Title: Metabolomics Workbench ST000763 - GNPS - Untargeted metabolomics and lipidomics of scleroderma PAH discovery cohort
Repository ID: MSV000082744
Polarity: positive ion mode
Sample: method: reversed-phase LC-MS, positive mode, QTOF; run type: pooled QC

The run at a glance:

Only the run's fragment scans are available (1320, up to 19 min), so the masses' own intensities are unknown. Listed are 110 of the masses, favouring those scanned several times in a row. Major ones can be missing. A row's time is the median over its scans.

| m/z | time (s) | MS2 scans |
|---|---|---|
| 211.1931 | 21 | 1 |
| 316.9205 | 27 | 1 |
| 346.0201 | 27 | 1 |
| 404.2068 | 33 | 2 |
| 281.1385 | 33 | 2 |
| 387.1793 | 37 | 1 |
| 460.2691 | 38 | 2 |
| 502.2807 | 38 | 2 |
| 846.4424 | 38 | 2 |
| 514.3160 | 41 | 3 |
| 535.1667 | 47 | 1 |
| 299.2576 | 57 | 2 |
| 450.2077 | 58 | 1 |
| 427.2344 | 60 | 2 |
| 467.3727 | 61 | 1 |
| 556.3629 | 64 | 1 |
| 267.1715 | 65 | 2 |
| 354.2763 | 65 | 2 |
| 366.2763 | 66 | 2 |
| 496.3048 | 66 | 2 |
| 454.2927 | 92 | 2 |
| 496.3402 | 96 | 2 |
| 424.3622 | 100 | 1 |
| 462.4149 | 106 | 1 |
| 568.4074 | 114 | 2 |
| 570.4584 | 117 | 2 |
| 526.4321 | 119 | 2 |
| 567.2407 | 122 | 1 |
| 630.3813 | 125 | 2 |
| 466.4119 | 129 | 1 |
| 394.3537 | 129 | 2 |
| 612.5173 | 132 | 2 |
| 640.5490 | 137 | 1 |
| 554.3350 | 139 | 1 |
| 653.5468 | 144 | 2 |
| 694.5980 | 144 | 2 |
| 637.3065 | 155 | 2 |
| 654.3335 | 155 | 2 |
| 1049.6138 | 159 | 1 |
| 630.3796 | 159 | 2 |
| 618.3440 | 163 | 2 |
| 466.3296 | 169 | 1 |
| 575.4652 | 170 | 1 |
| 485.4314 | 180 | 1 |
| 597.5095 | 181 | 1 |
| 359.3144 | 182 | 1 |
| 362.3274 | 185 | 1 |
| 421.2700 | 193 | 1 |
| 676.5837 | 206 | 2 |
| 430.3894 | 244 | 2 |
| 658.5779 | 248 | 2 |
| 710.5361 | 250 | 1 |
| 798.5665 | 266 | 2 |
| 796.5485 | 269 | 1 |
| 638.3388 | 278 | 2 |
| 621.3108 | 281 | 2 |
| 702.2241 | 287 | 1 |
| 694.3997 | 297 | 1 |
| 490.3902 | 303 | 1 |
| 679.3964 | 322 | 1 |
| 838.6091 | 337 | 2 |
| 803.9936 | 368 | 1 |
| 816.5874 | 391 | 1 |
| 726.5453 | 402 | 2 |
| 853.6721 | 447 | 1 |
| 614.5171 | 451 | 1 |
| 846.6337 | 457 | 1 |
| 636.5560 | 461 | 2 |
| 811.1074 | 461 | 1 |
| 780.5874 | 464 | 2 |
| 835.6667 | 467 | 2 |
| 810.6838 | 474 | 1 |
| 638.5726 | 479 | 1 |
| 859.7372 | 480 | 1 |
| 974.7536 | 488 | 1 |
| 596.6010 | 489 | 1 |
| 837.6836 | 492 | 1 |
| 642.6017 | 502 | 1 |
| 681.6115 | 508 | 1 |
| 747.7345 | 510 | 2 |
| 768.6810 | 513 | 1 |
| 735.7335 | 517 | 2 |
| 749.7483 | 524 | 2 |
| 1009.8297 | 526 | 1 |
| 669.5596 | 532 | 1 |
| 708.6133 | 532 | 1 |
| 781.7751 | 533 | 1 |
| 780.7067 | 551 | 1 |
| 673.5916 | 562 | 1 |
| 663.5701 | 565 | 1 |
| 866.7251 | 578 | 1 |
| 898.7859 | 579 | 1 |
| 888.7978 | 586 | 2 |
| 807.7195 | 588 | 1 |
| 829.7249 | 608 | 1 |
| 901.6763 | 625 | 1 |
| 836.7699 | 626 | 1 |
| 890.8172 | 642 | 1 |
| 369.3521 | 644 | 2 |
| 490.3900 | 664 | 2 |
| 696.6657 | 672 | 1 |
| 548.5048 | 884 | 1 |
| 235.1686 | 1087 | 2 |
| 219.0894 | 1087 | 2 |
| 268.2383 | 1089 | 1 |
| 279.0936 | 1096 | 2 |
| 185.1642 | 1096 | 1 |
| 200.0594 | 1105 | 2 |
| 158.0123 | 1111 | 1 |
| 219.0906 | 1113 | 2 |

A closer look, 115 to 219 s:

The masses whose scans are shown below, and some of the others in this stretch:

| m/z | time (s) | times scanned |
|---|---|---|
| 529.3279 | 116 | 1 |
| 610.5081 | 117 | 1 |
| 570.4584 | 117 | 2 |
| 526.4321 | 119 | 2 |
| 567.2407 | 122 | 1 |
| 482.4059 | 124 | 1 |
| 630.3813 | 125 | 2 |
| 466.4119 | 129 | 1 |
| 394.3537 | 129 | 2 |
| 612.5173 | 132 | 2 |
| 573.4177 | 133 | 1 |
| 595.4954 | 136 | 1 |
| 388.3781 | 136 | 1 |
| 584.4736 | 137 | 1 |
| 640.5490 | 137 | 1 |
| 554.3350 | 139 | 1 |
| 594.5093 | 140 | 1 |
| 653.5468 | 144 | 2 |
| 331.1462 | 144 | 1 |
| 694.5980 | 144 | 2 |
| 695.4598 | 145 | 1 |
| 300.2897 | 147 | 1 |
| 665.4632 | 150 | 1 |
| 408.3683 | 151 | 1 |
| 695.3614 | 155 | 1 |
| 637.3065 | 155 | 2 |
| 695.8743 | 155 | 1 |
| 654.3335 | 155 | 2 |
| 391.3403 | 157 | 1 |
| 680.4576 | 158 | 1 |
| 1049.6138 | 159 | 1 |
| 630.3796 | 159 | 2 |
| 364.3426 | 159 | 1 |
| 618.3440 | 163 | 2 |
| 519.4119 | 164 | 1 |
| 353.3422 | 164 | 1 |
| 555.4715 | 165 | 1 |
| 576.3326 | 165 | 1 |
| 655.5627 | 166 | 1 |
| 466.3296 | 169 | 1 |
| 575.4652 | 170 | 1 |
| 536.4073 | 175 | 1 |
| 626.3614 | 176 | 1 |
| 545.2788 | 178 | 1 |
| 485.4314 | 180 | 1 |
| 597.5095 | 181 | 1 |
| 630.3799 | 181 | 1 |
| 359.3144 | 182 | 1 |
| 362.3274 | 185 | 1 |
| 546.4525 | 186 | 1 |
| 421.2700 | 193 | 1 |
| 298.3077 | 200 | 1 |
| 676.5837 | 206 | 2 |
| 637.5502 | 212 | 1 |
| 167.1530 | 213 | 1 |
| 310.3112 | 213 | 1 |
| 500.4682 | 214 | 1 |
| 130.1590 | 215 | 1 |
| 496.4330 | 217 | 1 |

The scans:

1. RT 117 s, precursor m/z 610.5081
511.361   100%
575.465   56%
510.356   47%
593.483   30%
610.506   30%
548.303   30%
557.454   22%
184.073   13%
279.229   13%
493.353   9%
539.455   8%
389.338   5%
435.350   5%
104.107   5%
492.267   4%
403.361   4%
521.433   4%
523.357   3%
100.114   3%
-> Tentative composition C36H68NO6+. This ion alone may not settle the call.

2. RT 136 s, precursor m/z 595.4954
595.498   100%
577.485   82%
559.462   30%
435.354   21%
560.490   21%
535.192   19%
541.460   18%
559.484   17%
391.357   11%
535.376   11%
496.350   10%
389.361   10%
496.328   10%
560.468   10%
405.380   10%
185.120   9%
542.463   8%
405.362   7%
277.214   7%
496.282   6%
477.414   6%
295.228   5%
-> Composition C36H67O6+; not identified further. A better scan would help confirm this.

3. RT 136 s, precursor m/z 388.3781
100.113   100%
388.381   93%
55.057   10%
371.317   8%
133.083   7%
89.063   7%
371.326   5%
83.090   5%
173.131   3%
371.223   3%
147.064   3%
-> Tentative formulas, best first: C23H50NO3+ 0.17. Low-mass fragments fit 100.113 C6H14N+.

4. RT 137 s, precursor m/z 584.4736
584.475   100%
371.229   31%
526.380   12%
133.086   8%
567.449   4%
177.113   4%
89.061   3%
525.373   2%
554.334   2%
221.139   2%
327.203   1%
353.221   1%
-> [M+NH4]+ of C30H62O9; a weak lead is CCCCCCCCCCCCCCOCCOCCOCCOCCOCCOCCOCCOCCO or something close to it. Estimated probability 0.51.
Assigned peaks:
133.086 C6H13O3+
177.113 C8H17O4+
221.139 C10H21O5+
327.203 C14H31O8+
371.229 C16H35O9+
567.449 C30H63O9+ (loss of NH3)
584.475 precursor
Structure candidates for C30H62O9 [M+NH4]+, most likely first:
CCCCCCCCCCCCCCOCCOCCOCCOCCOCCOCCOCCOCCO: 0.39
CCCCCCCCCCCCC(C)OCCOCCOCCOCCOCCOCCOCCOCCO (in silico): 0.05
something else: 0.56

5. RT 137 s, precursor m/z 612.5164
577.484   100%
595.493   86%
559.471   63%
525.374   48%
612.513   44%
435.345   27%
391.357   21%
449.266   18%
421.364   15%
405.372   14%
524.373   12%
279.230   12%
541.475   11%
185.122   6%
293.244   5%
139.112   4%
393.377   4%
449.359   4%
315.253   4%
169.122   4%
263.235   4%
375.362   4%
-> Ion C36H70NO6+, likely [M+NH4]+ of C36H66O6; structure open. Estimated probability 0.84.
Assigned peaks:
139.112 C9H15O+
391.357 C26H47O2+
405.372 C27H49O2+
559.471 C36H63O4+ (loss of 2 H2O + NH3)
577.484 C36H65O5+ (loss of H2O + NH3)
595.493 C36H67O6+ (loss of NH3)

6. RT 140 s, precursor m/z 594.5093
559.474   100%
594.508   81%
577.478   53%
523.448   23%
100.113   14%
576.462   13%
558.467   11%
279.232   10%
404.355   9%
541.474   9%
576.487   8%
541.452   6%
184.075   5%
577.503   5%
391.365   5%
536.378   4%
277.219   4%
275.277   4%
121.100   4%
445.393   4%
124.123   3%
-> Tentative composition C36H68NO5+. This ion alone may not settle the call. Estimated probability 0.72.
Assigned peaks:
279.232 C18H31O2+
404.355 C26H46NO2+ (loss of C10H22O3)
558.467 C36H62O4+•
559.474 C36H63O4+ (loss of H2O + NH3)
594.508 precursor

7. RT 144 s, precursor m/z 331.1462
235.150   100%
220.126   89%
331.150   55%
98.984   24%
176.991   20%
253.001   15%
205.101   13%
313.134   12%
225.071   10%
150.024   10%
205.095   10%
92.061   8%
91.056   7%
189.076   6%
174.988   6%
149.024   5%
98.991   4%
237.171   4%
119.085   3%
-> Tentative formulas, best first: C18H20FN2O3+ 0.49.

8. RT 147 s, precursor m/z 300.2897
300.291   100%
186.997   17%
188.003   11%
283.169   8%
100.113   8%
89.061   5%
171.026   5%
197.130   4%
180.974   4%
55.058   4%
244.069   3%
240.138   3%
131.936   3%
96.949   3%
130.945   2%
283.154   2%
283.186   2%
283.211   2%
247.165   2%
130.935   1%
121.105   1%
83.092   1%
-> Tentative composition C18H38NO2+.

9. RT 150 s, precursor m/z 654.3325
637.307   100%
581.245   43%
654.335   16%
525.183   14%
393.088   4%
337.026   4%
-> [M+NH4]+ of C33H50O8P2; best candidate, uncertain: CC(C)(C)c1ccc(OP2(=O)OCC3(CO2)COP(=O)(Oc2ccc(C(C)(C)C)cc2C(C)(C)C)OC3)c(C(C)(C)C)c1. Estimated probability 0.63.
Assigned peaks:
393.088 C15H23O8P2+
525.183 C25H35O8P2+ (loss of C8H19N)
581.245 C29H43O8P2+ (loss of C4H11N)
637.307 C33H51O8P2+ (loss of NH3)
654.335 precursor
Structure candidates for C33H50O8P2 [M+NH4]+, most likely first:
CC(C)(C)c1ccc(OP2(=O)OCC3(CO2)COP(=O)(Oc2ccc(C(C)(C)C)cc2C(C)(C)C)OC3)c(C(C)(C)C)c1: 0.63
something else: 0.37

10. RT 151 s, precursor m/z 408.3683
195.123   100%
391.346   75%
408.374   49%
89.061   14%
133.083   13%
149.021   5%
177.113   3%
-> Tentative composition C22H50NO5+. This ion alone may not settle the call.

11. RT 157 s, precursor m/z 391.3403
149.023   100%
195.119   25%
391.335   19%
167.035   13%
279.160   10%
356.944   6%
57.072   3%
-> Composition C22H47O5+; not identified further. A better scan would help confirm this.

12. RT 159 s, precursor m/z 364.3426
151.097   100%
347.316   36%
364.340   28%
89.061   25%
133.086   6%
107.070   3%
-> [M+NH4]+ of C20H42O4; a weak lead is 2-[2-(2-tetradecoxyethoxy)ethoxy]ethanol, CCCCCCCCCCCCCCOCCOCCOCCO or something close to it. Estimated probability 0.59.
Assigned peaks:
151.097 C6H15O4+
347.316 C20H43O4+ (loss of NH3)
364.340 precursor

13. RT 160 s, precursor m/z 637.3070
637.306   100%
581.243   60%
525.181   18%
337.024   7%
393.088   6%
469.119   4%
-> Comes out with scan 9, and together they fit one molecule, C33H50O8P2, as [M+NH4]+ there and [M+H]+ here. So this ion is probably C33H51O8P2+.
Assigned peaks:
337.024 C11H15O8P2+
393.088 C15H23O8P2+
469.119 C21H27O8P2+ (loss of C12H24)
525.181 C25H35O8P2+ (loss of C8H16)
581.243 C29H43O8P2+ (loss of C4H8)
637.306 precursor

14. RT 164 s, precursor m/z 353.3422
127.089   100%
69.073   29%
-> Tentative composition C23H45O2+. A better scan would help confirm this.

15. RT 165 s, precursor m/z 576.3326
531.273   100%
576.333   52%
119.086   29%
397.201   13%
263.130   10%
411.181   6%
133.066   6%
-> Tentative formulas, best first: C35H46NO6+ 0.63; C28H51NO9P+ 0.09. If C35H46NO6+: assigned product ions: 531.273 C33H39O6+, 411.181 C24H27O6+, 397.201 C24H29O5+, 133.066 C9H9O+, 119.086 C9H11+.

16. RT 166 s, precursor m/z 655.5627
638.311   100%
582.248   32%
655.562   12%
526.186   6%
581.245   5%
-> Tentative composition C38H75N2O6+. This ion alone may not settle the call. Some main peaks are unassigned, so the spectrum may be mixed.

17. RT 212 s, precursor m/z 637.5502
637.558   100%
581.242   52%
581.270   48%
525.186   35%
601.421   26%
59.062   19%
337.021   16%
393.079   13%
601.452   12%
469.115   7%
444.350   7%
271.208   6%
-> Tentative composition C38H73N2O5+. This ion alone may not settle the call.

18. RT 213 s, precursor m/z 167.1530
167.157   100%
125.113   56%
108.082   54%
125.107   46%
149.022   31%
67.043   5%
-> Precursor loses C3H6 to 125.107. Low-mass fragments fit 125.107 C7H13N2+.

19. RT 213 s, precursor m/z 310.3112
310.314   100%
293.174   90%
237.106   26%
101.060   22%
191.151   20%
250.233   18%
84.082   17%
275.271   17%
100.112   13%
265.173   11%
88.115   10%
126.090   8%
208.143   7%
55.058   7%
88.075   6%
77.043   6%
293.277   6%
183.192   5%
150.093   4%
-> Low-mass fragments fit 101.060 C5H9O2+, 100.112 C6H14N+.

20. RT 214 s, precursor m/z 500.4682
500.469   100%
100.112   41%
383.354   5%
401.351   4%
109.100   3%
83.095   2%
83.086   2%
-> Tentative formulas, best first: C30H62NO4+ 0.82. If C30H62NO4+: fragments: 383.354 C24H47O3+, 100.112 C6H14N+, 83.086 C6H11+.

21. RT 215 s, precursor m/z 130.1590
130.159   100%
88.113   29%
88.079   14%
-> Composition C8H20N+; not identified further. A better scan would help confirm this. Estimated probability 0.98.
Assigned peaks:
88.113 C5H14N+ (loss of C3H6)
130.159 precursor

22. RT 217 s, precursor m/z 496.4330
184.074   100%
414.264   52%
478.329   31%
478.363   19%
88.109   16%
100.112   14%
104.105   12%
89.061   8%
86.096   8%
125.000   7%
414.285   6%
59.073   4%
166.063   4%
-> Low-mass fragments fit 100.112 C6H14N+, 86.096 C5H12N+.

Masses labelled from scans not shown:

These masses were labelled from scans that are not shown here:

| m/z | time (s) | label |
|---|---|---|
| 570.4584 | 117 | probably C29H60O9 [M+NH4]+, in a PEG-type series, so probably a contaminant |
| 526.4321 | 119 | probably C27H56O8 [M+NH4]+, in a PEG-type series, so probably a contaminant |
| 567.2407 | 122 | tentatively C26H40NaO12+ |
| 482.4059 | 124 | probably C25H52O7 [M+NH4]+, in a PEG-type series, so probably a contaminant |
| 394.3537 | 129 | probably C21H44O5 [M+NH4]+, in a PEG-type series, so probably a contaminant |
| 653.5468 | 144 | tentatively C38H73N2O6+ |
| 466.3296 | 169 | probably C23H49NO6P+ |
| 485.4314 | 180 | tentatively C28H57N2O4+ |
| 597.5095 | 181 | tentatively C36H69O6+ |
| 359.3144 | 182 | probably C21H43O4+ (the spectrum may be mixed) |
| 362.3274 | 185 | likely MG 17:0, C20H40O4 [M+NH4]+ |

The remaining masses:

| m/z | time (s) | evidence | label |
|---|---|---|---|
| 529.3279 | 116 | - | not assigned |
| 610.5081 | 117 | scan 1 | tentatively C36H68NO6+ |
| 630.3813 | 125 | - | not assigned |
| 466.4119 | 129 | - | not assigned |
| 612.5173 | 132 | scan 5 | probably C36H66O6 [M+NH4]+ |
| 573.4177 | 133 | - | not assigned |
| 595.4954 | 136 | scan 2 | probably C36H67O6+ |
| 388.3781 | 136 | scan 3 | not assigned |
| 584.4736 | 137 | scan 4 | tentatively CCCCCCCCCCCCCCOCCOCCOCCOCCOCCOCCOCCOCCO or an isomer, C30H62O9 [M+NH4]+, usually a lab contaminant |
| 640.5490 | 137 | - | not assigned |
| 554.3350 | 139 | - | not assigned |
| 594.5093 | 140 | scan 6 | tentatively C36H68NO5+ |
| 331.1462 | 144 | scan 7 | not assigned |
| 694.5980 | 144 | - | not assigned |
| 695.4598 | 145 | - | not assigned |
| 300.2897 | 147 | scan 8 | tentatively C18H38NO2+ |
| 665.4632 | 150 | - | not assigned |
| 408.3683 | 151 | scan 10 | tentatively C22H50NO5+, in a PEG-type series, so probably a contaminant |
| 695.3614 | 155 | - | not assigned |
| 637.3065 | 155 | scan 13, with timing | probably [M+H]+ of the molecule that gives 654.3335 (C33H50O8P2), usually a lab contaminant |
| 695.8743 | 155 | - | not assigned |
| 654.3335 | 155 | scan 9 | tentatively CC(C)(C)c1ccc(OP2(=O)OCC3(CO2)COP(=O)(Oc2ccc(C(C)(C)C)cc2C(C)(C)C)OC3)c(C(C)(C)C)c1, C33H50O8P2 [M+NH4]+, usually a lab contaminant |
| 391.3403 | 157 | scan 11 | probably C22H47O5+ |
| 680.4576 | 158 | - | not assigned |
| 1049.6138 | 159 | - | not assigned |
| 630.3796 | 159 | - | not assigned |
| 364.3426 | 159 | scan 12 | tentatively 2-[2-(2-tetradecoxyethoxy)ethoxy]ethanol or an isomer, C20H42O4 [M+NH4]+, usually a lab contaminant |
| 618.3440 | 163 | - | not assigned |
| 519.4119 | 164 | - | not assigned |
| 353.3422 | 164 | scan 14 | tentatively C23H45O2+ |
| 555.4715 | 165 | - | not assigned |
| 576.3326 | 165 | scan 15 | not assigned |
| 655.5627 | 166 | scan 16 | tentatively C38H75N2O6+ (the spectrum may be mixed) |
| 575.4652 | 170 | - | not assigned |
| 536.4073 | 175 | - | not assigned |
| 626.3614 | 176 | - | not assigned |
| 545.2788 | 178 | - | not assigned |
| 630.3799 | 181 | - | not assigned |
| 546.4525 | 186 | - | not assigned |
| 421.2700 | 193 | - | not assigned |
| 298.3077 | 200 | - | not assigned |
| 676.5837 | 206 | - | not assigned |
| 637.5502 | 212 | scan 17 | tentatively C38H73N2O5+ |
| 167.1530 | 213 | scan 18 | not assigned |
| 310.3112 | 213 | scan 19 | not assigned |
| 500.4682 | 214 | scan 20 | not assigned |
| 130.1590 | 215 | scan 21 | probably C8H20N+ |
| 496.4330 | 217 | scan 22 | not assigned |

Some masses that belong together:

- At 155 s, 2 masses probably come from one molecule, tentatively CC(C)(C)c1ccc(OP2(=O)OCC3(CO2)COP(=O)(Oc2ccc(C(C)(C)C)cc2C(C)(C)C)OC3)c(C(C)(C)C)c1 (C33H50O8P2), usually a lab contaminant: 654.3335 [M+NH4]+ and 637.3065 [M+H]+.